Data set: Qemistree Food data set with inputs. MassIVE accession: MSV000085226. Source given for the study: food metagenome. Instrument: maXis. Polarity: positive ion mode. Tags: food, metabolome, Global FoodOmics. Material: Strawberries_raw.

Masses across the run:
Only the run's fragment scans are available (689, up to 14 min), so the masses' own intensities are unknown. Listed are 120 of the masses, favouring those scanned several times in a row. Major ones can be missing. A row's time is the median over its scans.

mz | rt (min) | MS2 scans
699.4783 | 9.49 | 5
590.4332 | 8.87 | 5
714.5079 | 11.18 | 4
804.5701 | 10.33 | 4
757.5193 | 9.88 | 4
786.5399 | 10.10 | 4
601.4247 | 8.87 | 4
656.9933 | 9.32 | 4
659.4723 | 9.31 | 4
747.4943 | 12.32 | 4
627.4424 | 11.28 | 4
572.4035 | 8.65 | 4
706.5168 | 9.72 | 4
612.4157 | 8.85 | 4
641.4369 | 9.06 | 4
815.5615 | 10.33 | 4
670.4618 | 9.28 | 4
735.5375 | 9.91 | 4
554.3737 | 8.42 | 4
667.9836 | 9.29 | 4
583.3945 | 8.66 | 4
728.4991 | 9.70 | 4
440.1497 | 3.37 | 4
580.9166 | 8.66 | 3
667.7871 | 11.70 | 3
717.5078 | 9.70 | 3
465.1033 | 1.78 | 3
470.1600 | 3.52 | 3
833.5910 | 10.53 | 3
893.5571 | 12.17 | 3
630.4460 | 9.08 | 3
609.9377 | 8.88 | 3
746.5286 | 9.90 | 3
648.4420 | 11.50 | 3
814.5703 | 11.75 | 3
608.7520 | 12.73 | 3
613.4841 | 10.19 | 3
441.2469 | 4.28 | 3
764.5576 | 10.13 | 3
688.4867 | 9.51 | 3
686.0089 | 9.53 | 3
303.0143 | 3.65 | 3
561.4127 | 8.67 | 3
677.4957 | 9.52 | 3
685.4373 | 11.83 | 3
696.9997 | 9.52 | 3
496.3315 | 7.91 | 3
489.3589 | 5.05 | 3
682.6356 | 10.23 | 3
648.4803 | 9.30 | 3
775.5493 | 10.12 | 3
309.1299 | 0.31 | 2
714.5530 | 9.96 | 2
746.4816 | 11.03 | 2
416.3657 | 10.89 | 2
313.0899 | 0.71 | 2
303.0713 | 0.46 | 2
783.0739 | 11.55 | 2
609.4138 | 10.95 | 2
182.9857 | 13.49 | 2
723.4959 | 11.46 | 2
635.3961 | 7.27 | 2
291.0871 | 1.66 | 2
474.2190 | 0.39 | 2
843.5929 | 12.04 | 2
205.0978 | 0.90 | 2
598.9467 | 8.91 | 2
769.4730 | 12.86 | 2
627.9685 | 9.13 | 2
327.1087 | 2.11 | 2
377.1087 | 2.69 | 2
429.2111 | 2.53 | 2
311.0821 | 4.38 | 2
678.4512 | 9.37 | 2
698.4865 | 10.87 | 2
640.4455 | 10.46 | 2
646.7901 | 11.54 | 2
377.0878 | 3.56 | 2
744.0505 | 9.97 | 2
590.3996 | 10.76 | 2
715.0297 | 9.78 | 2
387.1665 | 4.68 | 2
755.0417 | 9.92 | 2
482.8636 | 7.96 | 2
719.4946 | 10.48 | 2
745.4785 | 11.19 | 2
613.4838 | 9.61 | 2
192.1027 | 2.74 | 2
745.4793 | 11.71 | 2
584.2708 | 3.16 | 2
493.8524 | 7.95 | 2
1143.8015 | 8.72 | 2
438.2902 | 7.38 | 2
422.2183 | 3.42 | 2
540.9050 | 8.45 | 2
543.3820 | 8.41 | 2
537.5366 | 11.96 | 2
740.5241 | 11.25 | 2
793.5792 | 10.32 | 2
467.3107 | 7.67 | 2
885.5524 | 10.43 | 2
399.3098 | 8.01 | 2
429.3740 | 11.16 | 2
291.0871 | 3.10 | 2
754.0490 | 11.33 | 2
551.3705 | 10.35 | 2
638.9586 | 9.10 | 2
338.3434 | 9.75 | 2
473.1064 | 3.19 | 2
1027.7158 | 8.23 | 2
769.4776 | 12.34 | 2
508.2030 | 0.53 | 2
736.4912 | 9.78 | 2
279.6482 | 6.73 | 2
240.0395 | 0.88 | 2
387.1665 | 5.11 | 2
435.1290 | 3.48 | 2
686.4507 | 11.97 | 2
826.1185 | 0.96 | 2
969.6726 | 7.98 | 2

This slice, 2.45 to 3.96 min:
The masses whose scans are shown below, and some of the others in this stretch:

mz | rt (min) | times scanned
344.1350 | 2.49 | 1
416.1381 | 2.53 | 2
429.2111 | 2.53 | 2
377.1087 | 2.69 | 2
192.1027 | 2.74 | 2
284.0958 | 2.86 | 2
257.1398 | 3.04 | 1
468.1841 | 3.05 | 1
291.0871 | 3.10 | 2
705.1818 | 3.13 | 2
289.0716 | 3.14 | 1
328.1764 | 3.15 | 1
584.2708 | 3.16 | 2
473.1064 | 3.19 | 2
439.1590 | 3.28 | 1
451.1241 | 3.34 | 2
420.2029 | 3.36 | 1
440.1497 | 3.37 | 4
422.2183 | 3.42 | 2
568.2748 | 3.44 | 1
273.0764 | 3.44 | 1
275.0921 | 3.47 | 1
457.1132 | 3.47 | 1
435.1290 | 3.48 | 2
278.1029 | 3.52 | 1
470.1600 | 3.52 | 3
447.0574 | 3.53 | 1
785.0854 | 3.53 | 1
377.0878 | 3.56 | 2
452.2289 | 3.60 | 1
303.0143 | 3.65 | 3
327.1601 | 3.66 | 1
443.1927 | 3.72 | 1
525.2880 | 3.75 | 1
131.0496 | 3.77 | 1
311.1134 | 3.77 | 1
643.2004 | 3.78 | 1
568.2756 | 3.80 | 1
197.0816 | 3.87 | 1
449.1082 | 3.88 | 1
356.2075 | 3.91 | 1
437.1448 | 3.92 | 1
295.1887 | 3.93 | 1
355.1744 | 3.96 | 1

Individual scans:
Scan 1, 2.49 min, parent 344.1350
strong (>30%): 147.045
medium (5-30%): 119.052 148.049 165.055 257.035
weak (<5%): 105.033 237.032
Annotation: Coumaroyl Hexoside, O=C(C=Cc1ccc(O)cc1)OC1OC(CO)C(O)C(O)C1O or a close isomer (C15H18O8, [M+NH4]+). Likely class: Cinnamic acids and derivatives.
Ranked candidates for C15H18O8 [M+NH4]+: Coumaroyl Hexoside, O=C(C=Cc1ccc(O)cc1)OC1OC(CO)C(O)C(O)C1O (0.28); O=C(C=Cc1ccccc1O)OC1OC(CO)C(O)C(O)C1O (0.05); O=C(C=Cc1ccc(O)cc1)OCC1OC(O)C(O)C(O)C1O (0.04); O=C(O)C=Cc1ccc(OC2OC(CO)C(O)C(O)C2O)cc1 (0.04); something else (0.59)

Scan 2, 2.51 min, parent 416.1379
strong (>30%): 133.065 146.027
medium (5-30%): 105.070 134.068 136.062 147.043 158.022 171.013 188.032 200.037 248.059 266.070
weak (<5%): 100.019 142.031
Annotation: Low-mass fragments fit 136.062 C5H6N5+, 105.070 C8H9+.

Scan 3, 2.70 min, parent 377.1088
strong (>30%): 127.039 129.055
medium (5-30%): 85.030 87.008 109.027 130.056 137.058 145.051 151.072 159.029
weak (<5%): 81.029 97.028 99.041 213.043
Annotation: Low-mass fragments fit 145.051 C7H5N4+, 87.008 C3H3O3+.

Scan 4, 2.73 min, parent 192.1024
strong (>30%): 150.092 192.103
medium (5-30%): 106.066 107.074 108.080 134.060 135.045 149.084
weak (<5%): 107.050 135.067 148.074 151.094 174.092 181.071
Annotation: Peaks explained: 174.092 C11H12NO+, 150.092 C9H12NO+, 135.045 C8H7O2+, 134.060 C8H8NO+, 108.080 C7H10N+, 106.066 C7H8N+. Ion formula C11H14NO2+; adduct and structure open. Likely class: Pyridines and derivatives.

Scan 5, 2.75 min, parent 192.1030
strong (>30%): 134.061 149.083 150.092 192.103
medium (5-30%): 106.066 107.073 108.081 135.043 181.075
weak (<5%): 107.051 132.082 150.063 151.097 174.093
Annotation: Precursor loses C2H2O to 150.092. Best ion formula, uncertain: C11H14NO2+. The call may need more than this one scan.

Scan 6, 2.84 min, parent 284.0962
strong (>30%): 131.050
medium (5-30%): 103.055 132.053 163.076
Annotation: Assigned ions: 163.076 C10H11O2+, 131.050 C9H7O+, 103.055 C8H7+. Ion formula C13H18NO4S+; adduct and structure open. Likely class: Carboxylic acids and derivatives.

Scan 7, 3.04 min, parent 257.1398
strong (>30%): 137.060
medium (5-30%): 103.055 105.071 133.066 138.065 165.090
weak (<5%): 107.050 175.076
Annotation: Likely formula C13H20O5 ([M+H]+, ion C13H21O5+).
Ranked candidates for C13H20O5 [M+H]+: 2-[4-(3-Hydroxypropyl)-2-methoxyphenoxy]-1,3-propanediol, COc1cc(CCCO)ccc1OC(CO)CO (0.50); something else (0.50)

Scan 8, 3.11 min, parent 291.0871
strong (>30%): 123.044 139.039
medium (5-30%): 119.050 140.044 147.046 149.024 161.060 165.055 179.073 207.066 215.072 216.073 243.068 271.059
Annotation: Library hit: epicatechin; C15H14O6; [M+H]+; Oc1cc(O)c2c(c1)OC(c1ccc(O)c(O)c1)C(O)C2. Could also be 3`,4,4`,5,7-Pentahydroxyflavan (Oc1cc(O)c2c(c1)OC(c1ccc(O)c(O)c1)CC2O). Belongs to Phenylpropanoids and polyketides > Flavonoids.

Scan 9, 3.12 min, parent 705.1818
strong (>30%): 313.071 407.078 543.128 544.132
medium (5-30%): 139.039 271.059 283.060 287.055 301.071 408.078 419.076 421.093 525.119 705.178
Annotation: Assigned product ions: 543.128 C30H23O10+, 407.078 C22H15O8+, 313.071 C17H13O6+. Ion formula C36H33O15+; adduct and structure open.

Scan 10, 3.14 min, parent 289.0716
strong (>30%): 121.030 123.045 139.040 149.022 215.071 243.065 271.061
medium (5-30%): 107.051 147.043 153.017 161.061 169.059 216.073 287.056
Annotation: Likely formula C15H12O6 ([M+H]+, ion C15H13O6+).

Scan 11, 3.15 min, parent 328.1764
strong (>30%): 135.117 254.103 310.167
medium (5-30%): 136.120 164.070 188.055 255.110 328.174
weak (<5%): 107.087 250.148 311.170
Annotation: Peaks explained: 310.167 C16H24NO5+, 254.103 C12H16NO5+, 188.055 C7H10NO5+, 135.117 C10H15+. Likely formula C16H25NO6 ([M+H]+, ion C16H26NO6+).

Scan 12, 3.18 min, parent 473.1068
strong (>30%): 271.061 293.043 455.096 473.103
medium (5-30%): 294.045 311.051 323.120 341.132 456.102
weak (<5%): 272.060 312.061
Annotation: Precursor loses H2O to 455.096, C6H12O6 to 293.043. Likely formula C21H22O11 ([M+Na]+, ion C21H22NaO11+).

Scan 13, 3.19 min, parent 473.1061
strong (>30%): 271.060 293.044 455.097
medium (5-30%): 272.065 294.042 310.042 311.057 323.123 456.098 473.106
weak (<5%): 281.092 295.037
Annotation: Precursor loses H2O to 455.097, C6H12O6 to 293.044. Likely formula C21H22O11 ([M+Na]+, ion C21H22NaO11+).

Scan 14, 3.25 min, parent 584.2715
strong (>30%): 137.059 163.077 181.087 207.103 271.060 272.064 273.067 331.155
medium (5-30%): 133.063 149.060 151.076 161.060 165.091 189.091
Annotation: Peaks explained: 271.060 C15H11O5+, 207.103 C12H15O3+. Likely formula C28H38O12 ([M+NH4]+, ion C28H42NO12+).

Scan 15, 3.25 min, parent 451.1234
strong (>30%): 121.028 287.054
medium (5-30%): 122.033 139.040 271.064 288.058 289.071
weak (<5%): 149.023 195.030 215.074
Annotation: Precursor loses C6H10O5 to 289.071. Best ion formula, uncertain: C21H23O11+. A better scan would help confirm this.

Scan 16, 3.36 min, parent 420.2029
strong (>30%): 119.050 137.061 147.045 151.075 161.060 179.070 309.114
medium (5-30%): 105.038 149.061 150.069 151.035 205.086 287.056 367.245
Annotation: Best ion formula, uncertain: C22H30NO7+.

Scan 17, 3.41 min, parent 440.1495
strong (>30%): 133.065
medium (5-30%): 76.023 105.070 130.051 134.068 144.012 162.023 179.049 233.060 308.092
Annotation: Fragment formulas: 162.023 C5H8NO3S+, 144.012 C5H6NO2S+, 133.065 C9H9O+, 105.070 C8H9+. Likely formula C19H25N3O7S ([M+H]+, ion C19H26N3O7S+). Likely class: Carboxylic acids and derivatives.
Ranked candidates for C19H25N3O7S [M+H]+: O=C(O)CNC(=O)C(CS)NC(=O)CCC(NCC=Cc1ccc(O)cc1)C(=O)O (in silico) (0.18); NC(CCC(=O)NC(CSC(CC=O)c1ccccc1)C(=O)NCC(=O)O)C(=O)O (0.13); NC(CCC(=O)NC(CSCC=Cc1ccc(O)cc1)C(=O)NCC(=O)O)C(=O)O (0.09); something else (0.60)

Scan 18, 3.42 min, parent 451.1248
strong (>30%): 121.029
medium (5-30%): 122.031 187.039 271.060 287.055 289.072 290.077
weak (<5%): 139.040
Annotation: Likely formula C21H22O11 ([M+H]+, ion C21H23O11+).

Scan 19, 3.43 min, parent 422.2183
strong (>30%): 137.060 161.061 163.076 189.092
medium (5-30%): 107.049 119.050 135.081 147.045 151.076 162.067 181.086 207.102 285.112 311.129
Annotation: Likely formula C22H28O7 ([M+NH4]+, ion C22H32NO7+).

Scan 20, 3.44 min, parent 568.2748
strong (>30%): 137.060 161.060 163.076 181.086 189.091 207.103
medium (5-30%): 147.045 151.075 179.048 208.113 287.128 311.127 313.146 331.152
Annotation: Candidate ion formulas, none certain: C26H43NNaO11+, score 0.29.

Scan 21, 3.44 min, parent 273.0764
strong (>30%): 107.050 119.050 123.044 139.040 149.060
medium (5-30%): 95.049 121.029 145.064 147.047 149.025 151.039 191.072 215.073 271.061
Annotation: Assigned product ions: 139.040 C7H7O3+, 107.050 C7H7O+. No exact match. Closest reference: Afzelechin, Oc1ccc(C2Oc3cc(O)cc(O)c3CC2O)cc1 ([M+H]+ 275.0914), shifted by -2.0157 (-H2). That gives C15H12O5 ([M+H]+). The link is tentative.

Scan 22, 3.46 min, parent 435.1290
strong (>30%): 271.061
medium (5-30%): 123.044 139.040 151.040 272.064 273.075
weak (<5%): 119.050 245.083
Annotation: Precursor loses C6H10O5 to 273.075. Assigned product ions: 271.061 C15H11O5+, 245.083 C14H13O4+, 151.040 C8H7O3+, 139.040 C7H7O3+, 123.044 C7H7O2+, 119.050 C8H7O+. Likely formula C21H22O10 ([M+H]+, ion C21H23O10+). Likely class: Flavonoids.

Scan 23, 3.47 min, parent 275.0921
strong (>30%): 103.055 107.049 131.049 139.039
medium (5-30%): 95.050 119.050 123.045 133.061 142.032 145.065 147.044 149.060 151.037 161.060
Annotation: Assigned ions: 149.060 C9H9O2+, 139.039 C7H7O3+, 131.049 C9H7O+, 123.045 C7H7O2+, 107.049 C7H7O+, 103.055 C8H7+. [M+H]+ of C15H14O5; best candidate, uncertain: Afzelechin, Oc1ccc(C2Oc3cc(O)cc(O)c3CC2O)cc1. Likely class: Flavonoids.
Ranked candidates for C15H14O5 [M+H]+: Afzelechin, Oc1ccc(C2Oc3cc(O)cc(O)c3CC2O)cc1 (0.67); Apiforol, Oc1ccc(C2CC(O)c3c(O)cc(O)cc3O2)cc1 (0.04); Luteoliflavan, Oc1cc(O)c2c(c1)OC(c1ccc(O)c(O)c1)CC2 (0.04); something else (0.25)

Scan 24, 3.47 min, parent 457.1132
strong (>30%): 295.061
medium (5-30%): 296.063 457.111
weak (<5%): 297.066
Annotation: Precursor loses C6H10O5 to 295.061. Likely formula C21H22O10 ([M+Na]+, ion C21H22NaO10+). Another ion of the same compound would help confirm this.

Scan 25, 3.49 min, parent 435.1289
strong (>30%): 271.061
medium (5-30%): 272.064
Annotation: Likely formula C21H22O10 ([M+H]+, ion C21H23O10+). Likely class: Flavonoids.

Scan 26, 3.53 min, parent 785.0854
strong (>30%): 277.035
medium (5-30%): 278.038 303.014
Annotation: Likely formula C34H24O22 ([M+H]+, ion C34H25O22+). Likely class: Tannins.

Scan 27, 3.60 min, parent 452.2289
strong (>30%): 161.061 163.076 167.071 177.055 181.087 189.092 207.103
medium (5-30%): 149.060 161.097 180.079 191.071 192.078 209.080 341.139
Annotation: Assigned ions: 189.092 C12H13O2+, 163.076 C10H11O2+. Likely formula C23H30O8 ([M+NH4]+, ion C23H34NO8+).

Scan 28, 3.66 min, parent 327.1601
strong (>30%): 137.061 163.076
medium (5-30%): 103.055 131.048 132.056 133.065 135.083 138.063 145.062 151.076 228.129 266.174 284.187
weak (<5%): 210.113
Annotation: Low-mass fragments fit 137.061 C8H9O2+, 132.056 C7H6N3+, 103.055 C8H7+. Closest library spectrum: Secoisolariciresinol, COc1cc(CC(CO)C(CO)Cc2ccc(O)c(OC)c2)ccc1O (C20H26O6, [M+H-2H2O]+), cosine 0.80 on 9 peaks; too weak to name it.

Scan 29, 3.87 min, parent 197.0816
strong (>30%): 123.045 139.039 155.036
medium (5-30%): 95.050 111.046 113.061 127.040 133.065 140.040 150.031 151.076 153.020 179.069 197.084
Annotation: Precursor loses C3H6 to 155.036. Assigned ions: 139.039 C7H7O3+, 123.045 C7H7O2+. Tentatively 1-(2,4,6-trihydroxyphenyl)butan-1-one, CCCC(=O)c1c(O)cc(O)cc1O or a related isomer (C10H12O4, [M+H]+). Likely class: Organooxygen compounds.
Ranked candidates for C10H12O4 [M+H]+: 1-(2,4,6-trihydroxyphenyl)butan-1-one, CCCC(=O)c1c(O)cc(O)cc1O (0.33); 2',4',5'-Trihydroxybutyrophenone, CCCC(=O)c1cc(O)c(O)cc1O (0.17); 1-(2,3,5-trihydroxyphenyl)butan-1-one, CCCC(=O)c1cc(O)cc(O)c1O (0.03); 1-(2,3,4-trihydroxyphenyl)butan-1-one, CCCC(=O)c1ccc(O)c(O)c1O (0.03); something else (0.44)

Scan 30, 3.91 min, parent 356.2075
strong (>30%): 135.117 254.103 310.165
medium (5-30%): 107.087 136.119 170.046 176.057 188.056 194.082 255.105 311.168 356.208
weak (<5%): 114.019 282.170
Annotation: Precursor loses C2H6O to 310.165. Likely formula C18H29NO6 ([M+H]+, ion C18H30NO6+).

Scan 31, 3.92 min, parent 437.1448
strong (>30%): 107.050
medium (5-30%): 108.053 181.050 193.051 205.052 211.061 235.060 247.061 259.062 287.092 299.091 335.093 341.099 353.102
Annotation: [M+H]+ of C21H24O10; probably Nothofagin, O=C(CCc1ccc(O)cc1)c1c(O)cc(O)c(C2OC(CO)C(O)C(O)C2O)c1O or a near isomer. Likely class: Linear 1,3-diarylpropanoids.
Ranked candidates for C21H24O10 [M+H]+: Nothofagin, O=C(CCc1ccc(O)cc1)c1c(O)cc(O)c(C2OC(CO)C(O)C(O)C2O)c1O (0.46); Phloridzin, O=C(CCc1ccc(O)cc1)c1c(O)cc(O)cc1OC1OC(CO)C(O)C(O)C1O (0.03); something else (0.51)

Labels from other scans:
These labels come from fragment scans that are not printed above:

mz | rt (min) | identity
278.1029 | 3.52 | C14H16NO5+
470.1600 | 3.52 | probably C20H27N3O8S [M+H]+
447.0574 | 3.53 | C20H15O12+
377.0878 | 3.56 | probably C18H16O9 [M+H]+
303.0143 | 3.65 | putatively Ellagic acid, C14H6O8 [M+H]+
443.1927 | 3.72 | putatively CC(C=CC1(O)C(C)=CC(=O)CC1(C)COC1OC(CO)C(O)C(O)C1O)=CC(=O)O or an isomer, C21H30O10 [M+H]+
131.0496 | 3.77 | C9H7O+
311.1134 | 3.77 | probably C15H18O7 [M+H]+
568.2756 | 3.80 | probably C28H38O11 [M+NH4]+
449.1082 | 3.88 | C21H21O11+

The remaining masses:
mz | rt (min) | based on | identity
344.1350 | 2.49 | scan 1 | Coumaroyl Hexoside or an isomer, C15H18O8 [M+NH4]+
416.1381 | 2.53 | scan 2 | unknown
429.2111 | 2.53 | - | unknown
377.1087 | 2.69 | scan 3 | unknown
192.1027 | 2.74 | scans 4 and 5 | C11H14NO2+
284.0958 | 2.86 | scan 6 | C13H18NO4S+
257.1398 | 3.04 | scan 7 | probably C13H20O5 [M+H]+
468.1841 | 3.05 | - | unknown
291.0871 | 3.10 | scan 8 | putatively epicatechin or an isomer, C15H14O6 [M+H]+
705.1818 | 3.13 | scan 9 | C36H33O15+
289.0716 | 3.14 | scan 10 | probably C15H12O6 [M+H]+
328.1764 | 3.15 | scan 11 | probably C16H25NO6 [M+H]+
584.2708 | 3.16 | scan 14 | probably C28H38O12 [M+NH4]+
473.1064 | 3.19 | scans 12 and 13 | probably C21H22O11 [M+Na]+
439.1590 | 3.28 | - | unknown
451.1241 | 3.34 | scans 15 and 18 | probably C21H22O11 [M+H]+
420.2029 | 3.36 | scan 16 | tentatively C22H30NO7+
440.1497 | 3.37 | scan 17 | probably C19H25N3O7S [M+H]+
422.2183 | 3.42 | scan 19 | probably C22H28O7 [M+NH4]+
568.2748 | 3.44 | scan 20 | unknown
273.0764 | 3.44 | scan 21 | probably C15H12O5 [M+H]+
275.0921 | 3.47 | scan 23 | tentatively Afzelechin, C15H14O5 [M+H]+
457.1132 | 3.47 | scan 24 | probably C21H22O10 [M+Na]+
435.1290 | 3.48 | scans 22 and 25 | probably C21H22O10 [M+H]+
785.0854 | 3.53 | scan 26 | probably C34H24O22 [M+H]+
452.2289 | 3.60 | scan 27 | probably C23H30O8 [M+NH4]+
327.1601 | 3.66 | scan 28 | unknown
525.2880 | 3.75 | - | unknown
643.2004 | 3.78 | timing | probably [2M+Na]+ of the molecule that gives 311.1134 (C15H18O7)
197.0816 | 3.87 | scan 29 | tentatively 1-(2,4,6-trihydroxyphenyl)butan-1-one or an isomer, C10H12O4 [M+H]+
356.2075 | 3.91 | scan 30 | probably C18H29NO6 [M+H]+
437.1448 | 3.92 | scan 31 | likely Nothofagin or an isomer, C21H24O10 [M+H]+
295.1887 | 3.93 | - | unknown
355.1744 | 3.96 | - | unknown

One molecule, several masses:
- At 3.77 min, 2 masses probably come from one molecule, C15H18O7: 311.1134 [M+H]+ and 643.2004 [2M+Na]+.